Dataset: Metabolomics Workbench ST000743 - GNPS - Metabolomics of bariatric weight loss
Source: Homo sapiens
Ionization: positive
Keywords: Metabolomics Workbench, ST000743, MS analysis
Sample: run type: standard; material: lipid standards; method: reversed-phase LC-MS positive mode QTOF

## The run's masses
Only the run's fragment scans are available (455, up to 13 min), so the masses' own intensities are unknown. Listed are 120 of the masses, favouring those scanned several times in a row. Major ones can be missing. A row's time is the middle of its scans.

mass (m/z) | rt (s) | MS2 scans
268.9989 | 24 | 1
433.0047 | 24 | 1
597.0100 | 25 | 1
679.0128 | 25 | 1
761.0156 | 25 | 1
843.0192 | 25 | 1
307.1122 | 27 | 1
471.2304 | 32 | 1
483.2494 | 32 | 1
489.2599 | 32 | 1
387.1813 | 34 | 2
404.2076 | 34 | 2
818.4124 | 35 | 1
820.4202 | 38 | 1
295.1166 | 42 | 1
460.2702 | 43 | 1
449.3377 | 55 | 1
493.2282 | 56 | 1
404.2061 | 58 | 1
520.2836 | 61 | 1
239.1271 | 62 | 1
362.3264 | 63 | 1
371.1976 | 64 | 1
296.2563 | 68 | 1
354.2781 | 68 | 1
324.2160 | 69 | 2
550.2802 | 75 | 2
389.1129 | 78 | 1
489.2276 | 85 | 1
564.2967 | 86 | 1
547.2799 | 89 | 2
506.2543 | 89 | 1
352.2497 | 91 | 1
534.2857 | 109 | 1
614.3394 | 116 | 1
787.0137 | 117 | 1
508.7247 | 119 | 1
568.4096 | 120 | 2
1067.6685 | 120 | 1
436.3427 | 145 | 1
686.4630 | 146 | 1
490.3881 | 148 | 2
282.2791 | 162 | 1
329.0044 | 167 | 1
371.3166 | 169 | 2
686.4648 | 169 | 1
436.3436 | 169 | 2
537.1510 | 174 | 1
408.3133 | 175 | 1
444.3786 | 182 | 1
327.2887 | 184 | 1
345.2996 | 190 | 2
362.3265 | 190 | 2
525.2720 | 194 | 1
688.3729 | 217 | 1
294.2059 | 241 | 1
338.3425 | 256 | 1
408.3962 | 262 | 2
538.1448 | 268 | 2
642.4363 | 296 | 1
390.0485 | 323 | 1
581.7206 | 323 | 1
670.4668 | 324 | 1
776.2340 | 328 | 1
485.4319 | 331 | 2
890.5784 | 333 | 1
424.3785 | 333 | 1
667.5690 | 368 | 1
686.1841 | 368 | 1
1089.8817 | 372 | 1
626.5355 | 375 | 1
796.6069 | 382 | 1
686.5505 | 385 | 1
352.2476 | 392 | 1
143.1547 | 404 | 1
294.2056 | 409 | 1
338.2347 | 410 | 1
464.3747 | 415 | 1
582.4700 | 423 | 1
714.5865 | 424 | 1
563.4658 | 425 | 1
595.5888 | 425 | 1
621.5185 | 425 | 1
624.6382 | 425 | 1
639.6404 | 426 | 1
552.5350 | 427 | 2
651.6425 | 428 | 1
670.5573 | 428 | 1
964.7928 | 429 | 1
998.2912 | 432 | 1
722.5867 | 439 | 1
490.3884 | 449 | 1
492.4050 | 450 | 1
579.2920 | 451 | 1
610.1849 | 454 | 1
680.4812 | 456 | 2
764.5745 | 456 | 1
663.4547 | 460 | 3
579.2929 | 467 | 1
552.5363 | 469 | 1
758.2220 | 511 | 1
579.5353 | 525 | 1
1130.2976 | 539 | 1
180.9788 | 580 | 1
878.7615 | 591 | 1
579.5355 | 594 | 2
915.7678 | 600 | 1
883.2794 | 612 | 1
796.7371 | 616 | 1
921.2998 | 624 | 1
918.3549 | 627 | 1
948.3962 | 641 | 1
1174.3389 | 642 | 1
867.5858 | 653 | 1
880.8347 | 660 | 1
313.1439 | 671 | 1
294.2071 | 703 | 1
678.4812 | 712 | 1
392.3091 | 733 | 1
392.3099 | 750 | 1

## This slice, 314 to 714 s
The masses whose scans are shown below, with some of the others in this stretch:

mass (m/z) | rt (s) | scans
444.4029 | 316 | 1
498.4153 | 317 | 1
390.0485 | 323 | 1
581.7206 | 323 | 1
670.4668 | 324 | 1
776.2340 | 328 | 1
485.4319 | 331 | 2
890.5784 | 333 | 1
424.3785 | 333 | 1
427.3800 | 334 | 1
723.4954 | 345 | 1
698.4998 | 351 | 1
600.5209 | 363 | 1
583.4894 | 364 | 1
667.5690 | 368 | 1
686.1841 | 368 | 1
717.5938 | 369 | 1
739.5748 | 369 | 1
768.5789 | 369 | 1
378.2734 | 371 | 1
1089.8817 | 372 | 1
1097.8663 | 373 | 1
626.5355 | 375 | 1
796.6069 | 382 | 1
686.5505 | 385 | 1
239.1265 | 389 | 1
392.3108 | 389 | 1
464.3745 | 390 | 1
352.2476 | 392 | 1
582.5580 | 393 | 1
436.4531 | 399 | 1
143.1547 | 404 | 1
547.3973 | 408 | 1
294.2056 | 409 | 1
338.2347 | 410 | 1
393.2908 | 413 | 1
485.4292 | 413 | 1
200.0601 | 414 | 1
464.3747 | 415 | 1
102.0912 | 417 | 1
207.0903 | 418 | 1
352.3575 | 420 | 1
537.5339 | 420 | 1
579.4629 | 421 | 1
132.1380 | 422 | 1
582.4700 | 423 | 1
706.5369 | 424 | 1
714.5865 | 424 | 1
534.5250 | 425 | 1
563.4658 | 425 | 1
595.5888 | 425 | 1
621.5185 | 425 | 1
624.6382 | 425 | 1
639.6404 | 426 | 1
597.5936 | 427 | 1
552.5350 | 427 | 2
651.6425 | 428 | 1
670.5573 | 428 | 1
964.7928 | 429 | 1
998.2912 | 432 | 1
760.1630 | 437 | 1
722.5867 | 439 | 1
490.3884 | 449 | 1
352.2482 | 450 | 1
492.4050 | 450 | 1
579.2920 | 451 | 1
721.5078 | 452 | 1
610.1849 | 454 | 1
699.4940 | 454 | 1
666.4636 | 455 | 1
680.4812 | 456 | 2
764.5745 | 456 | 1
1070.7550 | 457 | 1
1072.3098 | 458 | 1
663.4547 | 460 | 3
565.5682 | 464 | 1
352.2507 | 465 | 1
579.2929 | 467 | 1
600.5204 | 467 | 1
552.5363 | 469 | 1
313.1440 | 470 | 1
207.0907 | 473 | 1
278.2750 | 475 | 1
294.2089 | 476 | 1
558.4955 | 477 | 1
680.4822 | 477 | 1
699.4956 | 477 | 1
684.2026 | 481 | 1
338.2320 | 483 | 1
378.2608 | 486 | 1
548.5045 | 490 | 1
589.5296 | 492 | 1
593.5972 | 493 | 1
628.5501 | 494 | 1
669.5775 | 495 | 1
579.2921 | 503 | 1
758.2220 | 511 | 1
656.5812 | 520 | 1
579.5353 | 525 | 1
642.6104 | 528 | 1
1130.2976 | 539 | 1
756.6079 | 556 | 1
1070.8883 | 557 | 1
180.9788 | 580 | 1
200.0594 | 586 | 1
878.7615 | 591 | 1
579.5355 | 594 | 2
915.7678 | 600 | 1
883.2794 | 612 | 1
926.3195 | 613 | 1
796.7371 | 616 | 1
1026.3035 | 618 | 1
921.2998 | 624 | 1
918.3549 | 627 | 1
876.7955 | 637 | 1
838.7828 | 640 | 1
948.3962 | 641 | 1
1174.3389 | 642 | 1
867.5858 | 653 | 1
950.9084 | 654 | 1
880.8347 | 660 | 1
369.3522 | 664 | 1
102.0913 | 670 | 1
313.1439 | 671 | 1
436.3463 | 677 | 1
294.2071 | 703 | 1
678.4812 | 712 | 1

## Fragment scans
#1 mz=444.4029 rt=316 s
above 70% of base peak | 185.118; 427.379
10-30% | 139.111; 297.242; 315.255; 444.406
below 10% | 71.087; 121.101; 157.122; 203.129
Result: C26H54NO4+; most likely C26H50O4 as [M+NH4]+. No structure assigned. Likely class: Fatty Acyls.

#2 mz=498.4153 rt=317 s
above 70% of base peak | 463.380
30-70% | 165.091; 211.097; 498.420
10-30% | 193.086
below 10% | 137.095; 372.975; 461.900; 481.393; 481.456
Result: Composition C29H56NO5+; not identified further.

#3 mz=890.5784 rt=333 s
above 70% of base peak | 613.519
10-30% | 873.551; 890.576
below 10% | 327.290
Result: C46H85NO13P+; most likely C46H81O13P as [M+NH4]+. No structure assigned.

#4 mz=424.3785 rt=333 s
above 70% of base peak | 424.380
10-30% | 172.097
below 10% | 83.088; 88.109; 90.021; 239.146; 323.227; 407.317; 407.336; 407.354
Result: Precursor loses NH3 to 407.354.

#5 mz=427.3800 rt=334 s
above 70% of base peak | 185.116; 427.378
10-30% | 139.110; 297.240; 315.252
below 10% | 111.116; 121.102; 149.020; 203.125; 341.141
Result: C26H51O4+; most likely C26H50O4 as [M+H]+. No structure assigned.

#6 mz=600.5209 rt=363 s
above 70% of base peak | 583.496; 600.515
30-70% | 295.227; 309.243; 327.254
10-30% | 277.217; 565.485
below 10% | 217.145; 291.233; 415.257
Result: C35H70NO6+; most likely C35H66O6 as [M+NH4]+. No structure assigned.

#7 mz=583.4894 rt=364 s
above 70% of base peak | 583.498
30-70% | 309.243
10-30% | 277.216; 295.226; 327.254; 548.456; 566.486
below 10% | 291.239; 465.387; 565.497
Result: Ion formula probably C35H67O6+. This ion alone may not settle the call.

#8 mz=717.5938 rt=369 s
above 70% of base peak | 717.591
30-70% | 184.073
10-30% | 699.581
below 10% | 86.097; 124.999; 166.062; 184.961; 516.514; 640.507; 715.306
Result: [M+H]+ of SM 35:1;O2, C40H81N2O6P (rule-based lipid annotation).

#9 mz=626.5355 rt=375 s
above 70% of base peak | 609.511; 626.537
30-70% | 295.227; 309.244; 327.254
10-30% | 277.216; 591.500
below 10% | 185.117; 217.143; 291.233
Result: Best formula C37H68O6 as [M+NH4]+; not identified further.

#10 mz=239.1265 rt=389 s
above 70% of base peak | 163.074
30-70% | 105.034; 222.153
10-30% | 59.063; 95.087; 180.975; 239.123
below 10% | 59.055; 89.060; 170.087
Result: Precursor loses C6H12O6 to 59.063. Small ions: 89.060 C4H9O2+.

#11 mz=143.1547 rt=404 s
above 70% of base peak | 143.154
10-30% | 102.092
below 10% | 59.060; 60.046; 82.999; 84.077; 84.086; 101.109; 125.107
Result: Ion formula probably C8H19N2+. This ion alone may not settle the call.

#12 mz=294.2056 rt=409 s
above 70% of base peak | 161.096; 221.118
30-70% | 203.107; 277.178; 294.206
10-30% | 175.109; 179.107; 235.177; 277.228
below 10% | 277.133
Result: Composition C17H28NO3+; not identified further.

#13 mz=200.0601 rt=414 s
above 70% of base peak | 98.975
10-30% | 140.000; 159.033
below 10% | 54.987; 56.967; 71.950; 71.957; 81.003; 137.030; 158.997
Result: Likely calcium adduct ion: CaC7H14NO3+.

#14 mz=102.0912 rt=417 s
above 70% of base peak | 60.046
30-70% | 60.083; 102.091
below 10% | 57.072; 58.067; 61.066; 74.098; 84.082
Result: Ion formula probably C5H12NO+.

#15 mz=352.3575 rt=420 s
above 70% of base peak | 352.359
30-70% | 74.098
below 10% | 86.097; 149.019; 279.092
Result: Composition C23H46NO+; not identified further.

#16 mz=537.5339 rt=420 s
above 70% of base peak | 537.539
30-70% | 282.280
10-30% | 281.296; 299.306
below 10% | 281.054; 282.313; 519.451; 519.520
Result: [M+H]+ of C34H68N2O2; probably N-[2-(hexadecanoylamino)ethyl]hexadecanamide, CCCCCCCCCCCCCCCC(=O)NCCNC(=O)CCCCCCCCCCCCCCC or a near isomer. Likely class: Fatty Acyls.

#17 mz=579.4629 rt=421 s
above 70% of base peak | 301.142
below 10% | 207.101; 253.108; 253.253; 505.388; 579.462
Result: Candidate ion formulas, none certain: C35H63O6+ 0.58. Top candidate: [M+H]+ of C35H62O6.

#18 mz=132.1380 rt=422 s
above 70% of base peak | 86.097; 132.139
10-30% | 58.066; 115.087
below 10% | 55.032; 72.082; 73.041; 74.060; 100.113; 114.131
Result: C7H18NO+; most likely C7H17NO as [M+H]+. No structure assigned.

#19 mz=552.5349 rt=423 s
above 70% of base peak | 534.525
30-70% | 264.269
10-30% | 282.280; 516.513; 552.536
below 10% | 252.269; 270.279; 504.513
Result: Fragments are those of a ceramide. Mass fits Cer 18:1;O2/17:0, C35H69NO3, as [M+H]+. Double-bond positions are not determined.

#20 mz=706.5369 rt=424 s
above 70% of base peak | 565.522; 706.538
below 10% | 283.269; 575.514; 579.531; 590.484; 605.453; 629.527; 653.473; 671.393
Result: phosphatidylethanolamine; PE 33:0; C38H76NO8P; [M+H]+.

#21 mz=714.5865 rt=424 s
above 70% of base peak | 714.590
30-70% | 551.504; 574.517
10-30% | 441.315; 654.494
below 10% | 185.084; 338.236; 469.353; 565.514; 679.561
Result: C41H80NO8+; most likely C41H76O8 as [M+NH4]+. No structure assigned. Likely class: Glycerolipids. This scan alone may not settle the call.

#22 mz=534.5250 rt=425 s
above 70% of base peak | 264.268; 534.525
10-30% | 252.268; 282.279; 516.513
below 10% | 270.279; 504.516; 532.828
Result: Comes out with scan 19, and the two masses fit one molecule, C35H69NO3, as [M+H]+ there and [M+H-H2O]+ here. So this ion is probably C35H68NO2+.

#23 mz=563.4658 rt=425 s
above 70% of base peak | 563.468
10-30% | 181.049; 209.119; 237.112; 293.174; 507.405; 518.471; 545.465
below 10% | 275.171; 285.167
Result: Precursor loses C4H8 to 507.405.

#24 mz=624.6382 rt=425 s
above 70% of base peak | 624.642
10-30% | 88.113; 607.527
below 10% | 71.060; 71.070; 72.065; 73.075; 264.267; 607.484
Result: Small ions: 88.113 C5H14N+, 73.075 C3H9N2+, 71.060 C3H7N2+.

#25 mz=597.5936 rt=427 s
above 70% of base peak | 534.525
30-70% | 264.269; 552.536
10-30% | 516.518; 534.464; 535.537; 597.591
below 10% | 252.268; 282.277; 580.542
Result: Probably Cer 37:1;O2, C37H73NO3, as [M+NH4]+.

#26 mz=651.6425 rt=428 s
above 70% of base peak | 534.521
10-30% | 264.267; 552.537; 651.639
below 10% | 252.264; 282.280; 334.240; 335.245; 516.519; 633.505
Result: [M+NH4]+ of Cer 41:2;O2, C41H79NO3.

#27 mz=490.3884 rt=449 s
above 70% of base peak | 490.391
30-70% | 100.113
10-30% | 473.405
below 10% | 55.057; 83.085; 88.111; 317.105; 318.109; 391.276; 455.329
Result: Ion formula probably C30H52NO4+. The call may need more than this one scan.

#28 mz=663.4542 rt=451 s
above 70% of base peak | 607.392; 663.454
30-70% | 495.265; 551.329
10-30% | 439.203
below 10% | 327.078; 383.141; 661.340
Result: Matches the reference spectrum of Tris(2,4-di-tert-butylphenyl)phosphate. Formula C42H63O4P, ion [M+H]+, structure CC(C)(C)c1ccc(OP(=O)(Oc2ccc(C(C)(C)C)cc2C(C)(C)C)Oc2ccc(C(C)(C)C)cc2C(C)(C)C)c(C(C)(C)C)c1. Regioisomers cannot be ruled out by MS2.

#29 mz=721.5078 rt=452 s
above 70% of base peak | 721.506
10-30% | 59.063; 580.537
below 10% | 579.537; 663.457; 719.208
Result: Ion formula probably C44H70N2O4P+. This ion alone may not settle the call.

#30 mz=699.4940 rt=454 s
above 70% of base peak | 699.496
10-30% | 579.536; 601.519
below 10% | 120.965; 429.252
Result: C37H73NaO8P+; most likely C37H73O8P as [M+Na]+. No structure assigned.

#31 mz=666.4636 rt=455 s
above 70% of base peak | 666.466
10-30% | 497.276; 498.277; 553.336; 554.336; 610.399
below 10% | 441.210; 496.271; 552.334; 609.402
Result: Candidate ion formulas, none certain: C34H68NO9S+ 0.09. Precursor loses C4H8 to 610.399.

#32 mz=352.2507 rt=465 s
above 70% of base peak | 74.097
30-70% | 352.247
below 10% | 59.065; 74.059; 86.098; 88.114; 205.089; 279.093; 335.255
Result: Composition C20H34NO4+; not identified further.

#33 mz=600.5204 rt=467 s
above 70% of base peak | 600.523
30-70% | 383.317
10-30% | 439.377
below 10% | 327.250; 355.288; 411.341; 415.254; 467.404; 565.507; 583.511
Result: Lipid: TG 32:0 (C35H66O6, [M+NH4]+). Only the total of carbons and double bonds is known.

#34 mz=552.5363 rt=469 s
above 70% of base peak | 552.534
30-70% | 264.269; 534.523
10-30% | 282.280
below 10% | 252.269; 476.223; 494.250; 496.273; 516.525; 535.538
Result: Cer 18:1;O2/17:0, C35H69NO3, [M+H]+; ceramide by its class-specific fragments. Double-bond positions are not determined.

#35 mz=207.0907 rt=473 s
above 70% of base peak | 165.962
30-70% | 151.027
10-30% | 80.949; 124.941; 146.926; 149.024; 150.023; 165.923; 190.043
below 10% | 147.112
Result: Precursor loses C4H8 to 151.027. Small ions: 147.112 C6H15N2O2+.

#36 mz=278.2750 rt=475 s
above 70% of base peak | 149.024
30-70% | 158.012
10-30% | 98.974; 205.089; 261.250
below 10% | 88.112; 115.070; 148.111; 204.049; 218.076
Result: Precursor loses NH3 to 261.250.

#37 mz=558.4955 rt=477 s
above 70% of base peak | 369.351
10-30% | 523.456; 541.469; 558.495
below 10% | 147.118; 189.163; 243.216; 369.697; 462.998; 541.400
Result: Candidate ion formulas, none certain: C35H64N3O2+ 0.55. Precursor loses NH3 to 541.469, H2O + NH3 to 523.456.

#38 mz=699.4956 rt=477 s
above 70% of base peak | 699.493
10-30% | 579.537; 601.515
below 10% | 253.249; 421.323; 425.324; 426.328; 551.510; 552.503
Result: C37H73NaO8P+; most likely C37H73O8P as [M+Na]+. No structure assigned.

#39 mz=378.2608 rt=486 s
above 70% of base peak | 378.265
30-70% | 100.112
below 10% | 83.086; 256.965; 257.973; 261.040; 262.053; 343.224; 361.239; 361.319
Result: Precursor loses H2O + NH3 to 343.224. Small ions: 100.112 C6H14N+, 83.086 C6H11+.

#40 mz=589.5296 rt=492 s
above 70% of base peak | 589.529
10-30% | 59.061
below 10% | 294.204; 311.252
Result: Composition C37H69N2O3+; not identified further. This ion alone may not settle the call.

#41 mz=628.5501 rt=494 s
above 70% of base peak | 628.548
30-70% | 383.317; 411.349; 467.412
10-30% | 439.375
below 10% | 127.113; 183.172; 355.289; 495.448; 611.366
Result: Level 3: TG 34:0 | C37H70O6 | [M+NH4]+.

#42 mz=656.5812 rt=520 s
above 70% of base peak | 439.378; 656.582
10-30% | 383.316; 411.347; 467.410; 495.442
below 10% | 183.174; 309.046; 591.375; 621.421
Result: triacylglycerol; TG 36:0; C39H74O6; [M+NH4]+. Only the total of carbons and double bonds is known.

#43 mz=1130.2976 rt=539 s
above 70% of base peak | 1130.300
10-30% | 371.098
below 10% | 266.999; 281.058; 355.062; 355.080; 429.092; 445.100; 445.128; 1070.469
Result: Likely siloxane background ion. This scan alone may not settle the call.

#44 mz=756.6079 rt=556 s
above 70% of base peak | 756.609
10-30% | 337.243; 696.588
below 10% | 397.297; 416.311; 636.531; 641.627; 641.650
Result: Candidate ion formulas, none certain: C47H82NO6+ 0.09. Precursor loses C2H4O2 to 696.588.

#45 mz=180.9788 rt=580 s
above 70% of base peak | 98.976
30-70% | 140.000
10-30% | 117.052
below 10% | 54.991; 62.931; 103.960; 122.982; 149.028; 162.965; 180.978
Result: Likely inorganic or metal-containing ion.

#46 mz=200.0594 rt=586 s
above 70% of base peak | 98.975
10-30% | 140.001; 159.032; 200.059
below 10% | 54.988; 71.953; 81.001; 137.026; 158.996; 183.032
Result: Likely calcium adduct ion: CaC7H14NO3+.

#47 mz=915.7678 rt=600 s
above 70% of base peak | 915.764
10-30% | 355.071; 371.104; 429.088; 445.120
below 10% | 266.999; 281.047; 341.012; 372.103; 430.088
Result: Likely siloxane background ion.

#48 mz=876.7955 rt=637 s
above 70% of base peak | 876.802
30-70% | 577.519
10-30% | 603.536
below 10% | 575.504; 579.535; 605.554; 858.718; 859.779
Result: Ion formula probably C55H106NO6+. This scan alone may not settle the call.

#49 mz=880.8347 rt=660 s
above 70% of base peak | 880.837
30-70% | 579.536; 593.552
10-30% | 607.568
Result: C55H110NO6+; most likely C55H106O6 as [M+NH4]+. No structure assigned. Likely class: Glycerolipids.

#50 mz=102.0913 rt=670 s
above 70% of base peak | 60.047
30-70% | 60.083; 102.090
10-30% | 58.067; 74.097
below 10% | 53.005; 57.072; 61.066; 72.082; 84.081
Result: Ion formula probably C5H12NO+.

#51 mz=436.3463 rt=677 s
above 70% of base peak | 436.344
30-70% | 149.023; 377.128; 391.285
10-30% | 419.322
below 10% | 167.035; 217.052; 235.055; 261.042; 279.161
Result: C26H46NO4+; most likely C26H42O4 as [M+NH4]+. No structure assigned. Likely class: Benzene and substituted derivatives.

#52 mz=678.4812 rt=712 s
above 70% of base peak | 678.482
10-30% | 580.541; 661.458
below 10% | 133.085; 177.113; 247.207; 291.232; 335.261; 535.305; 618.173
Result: C35H68NO11+; most likely C35H64O11 as [M+NH4]+. No structure assigned.

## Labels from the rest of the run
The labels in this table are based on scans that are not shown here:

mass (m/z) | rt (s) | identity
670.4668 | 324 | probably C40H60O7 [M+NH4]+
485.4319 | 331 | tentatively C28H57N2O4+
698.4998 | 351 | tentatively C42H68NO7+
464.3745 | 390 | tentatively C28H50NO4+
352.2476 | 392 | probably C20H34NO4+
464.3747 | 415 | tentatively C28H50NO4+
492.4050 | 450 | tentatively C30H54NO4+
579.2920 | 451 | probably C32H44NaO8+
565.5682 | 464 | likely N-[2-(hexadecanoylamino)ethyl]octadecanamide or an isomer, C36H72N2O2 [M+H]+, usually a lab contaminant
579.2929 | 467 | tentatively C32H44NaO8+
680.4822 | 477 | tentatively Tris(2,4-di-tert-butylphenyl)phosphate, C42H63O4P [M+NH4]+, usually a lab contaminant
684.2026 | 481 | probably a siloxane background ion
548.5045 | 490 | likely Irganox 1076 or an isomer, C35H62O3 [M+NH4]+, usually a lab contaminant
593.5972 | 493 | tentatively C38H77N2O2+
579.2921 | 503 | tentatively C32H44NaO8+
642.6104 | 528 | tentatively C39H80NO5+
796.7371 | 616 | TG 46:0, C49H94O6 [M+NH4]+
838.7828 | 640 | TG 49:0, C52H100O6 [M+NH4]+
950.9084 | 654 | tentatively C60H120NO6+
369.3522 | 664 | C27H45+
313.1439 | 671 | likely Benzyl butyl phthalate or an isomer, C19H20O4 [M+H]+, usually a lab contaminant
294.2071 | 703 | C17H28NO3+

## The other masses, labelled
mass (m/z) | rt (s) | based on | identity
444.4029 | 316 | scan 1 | probably C26H50O4 [M+NH4]+
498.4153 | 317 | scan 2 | C29H56NO5+
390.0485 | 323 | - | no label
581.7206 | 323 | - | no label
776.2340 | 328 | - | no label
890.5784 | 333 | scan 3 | probably C46H81O13P [M+NH4]+
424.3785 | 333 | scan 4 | no label
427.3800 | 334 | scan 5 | probably C26H50O4 [M+H]+
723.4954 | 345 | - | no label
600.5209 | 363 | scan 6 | probably C35H66O6 [M+NH4]+
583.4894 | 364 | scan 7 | tentatively C35H67O6+
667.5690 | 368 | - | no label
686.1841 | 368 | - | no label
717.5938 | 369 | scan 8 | SM 35:1;O2, C40H81N2O6P [M+H]+
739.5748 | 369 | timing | probably [M+Na]+ of the molecule that gives 717.5938 (SM 35:1;O2)
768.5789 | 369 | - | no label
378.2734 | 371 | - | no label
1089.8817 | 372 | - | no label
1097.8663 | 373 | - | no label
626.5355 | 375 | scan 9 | probably C37H68O6 [M+NH4]+
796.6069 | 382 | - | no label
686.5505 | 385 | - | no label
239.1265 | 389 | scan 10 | no label
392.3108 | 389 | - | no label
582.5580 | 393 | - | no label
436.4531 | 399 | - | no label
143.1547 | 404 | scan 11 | tentatively C8H19N2+
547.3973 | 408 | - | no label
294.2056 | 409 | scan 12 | C17H28NO3+
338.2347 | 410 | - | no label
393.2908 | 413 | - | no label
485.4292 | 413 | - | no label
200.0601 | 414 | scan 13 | probably a calcium adduct ion
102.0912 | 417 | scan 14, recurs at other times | tentatively C5H12NO+ (perhaps background, or a peak's tail)
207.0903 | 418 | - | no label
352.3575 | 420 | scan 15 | C23H46NO+
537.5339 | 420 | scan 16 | likely N-[2-(hexadecanoylamino)ethyl]hexadecanamide or an isomer, C34H68N2O2 [M+H]+, usually a lab contaminant
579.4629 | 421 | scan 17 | no label
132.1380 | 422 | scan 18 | probably C7H17NO [M+H]+
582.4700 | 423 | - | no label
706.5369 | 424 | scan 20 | PE 33:0, C38H76NO8P [M+H]+
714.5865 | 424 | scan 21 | probably C41H76O8 [M+NH4]+
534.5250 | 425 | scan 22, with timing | probably [M+H-H2O]+ of the molecule that gives 552.5350 (Cer 18:1;O2/17:0)
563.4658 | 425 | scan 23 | no label
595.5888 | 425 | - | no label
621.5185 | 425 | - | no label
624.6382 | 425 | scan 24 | no label
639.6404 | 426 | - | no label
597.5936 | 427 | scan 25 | likely Cer 37:1;O2, C37H73NO3 [M+NH4]+
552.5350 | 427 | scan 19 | Cer 18:1;O2/17:0, C35H69NO3 [M+H]+
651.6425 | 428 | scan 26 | Cer 41:2;O2, C41H79NO3 [M+NH4]+
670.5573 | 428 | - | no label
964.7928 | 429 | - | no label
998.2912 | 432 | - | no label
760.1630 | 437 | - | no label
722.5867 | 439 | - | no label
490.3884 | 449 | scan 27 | tentatively C30H52NO4+
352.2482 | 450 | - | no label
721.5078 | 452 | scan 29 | tentatively C44H70N2O4P+
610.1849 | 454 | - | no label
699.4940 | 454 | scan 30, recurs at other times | probably C37H73O8P [M+Na]+ (perhaps background, or a peak's tail)
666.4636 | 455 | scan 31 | no label
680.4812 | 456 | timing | probably [M+NH4]+ of the molecule that gives 663.4547 (putatively Tris(2,4-di-tert-butylphenyl)phosphate), usually a lab contaminant
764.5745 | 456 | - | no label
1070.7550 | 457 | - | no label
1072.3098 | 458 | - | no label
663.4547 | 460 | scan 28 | putatively Tris(2,4-di-tert-butylphenyl)phosphate, C42H63O4P [M+H]+, usually a lab contaminant
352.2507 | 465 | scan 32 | C20H34NO4+
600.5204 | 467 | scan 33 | TG 32:0, C35H66O6 [M+NH4]+
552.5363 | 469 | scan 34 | Cer 18:1;O2/17:0, C35H69NO3 [M+H]+
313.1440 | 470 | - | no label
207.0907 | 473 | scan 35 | no label
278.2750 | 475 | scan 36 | no label
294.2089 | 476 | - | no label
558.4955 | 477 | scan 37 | no label
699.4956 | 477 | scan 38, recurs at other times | probably C37H73O8P [M+Na]+ (perhaps background, or a peak's tail)
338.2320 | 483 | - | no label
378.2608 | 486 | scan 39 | no label
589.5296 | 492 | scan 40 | probably C37H69N2O3+
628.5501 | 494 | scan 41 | TG 34:0, C37H70O6 [M+NH4]+
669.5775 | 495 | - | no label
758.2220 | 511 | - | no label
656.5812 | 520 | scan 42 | TG 36:0, C39H74O6 [M+NH4]+
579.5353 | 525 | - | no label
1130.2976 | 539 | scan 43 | probably a siloxane background ion
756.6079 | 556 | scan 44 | no label
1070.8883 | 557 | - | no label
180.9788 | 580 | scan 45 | probably an inorganic or metal-containing ion
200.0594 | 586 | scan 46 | probably a calcium adduct ion
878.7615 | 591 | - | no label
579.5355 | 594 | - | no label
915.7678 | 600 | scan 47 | probably a siloxane background ion
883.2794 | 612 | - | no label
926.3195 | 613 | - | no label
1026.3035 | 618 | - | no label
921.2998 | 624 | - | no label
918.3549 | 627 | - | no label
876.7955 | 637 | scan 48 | tentatively C55H106NO6+
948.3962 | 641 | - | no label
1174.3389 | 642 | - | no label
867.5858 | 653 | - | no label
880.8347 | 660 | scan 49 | probably C55H106O6 [M+NH4]+
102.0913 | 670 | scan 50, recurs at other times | tentatively C5H12NO+ (perhaps background, or a peak's tail)
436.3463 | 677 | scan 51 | probably C26H42O4 [M+NH4]+
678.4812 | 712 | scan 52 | probably C35H64O11 [M+NH4]+

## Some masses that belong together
- At 369 s, 2 masses probably come from one molecule, SM 35:1;O2 (C40H81N2O6P): 717.5938 [M+H]+ and 739.5748 [M+Na]+.
- At 427 s, 2 masses probably come from one molecule, Cer 18:1;O2/17:0 (C35H69NO3): 552.5350 [M+H]+ and 534.5250 [M+H-H2O]+.
- At 460 s, 2 masses probably come from one molecule, putatively Tris(2,4-di-tert-butylphenyl)phosphate (C42H63O4P), usually a lab contaminant: 663.4547 [M+H]+ and 680.4812 [M+NH4]+.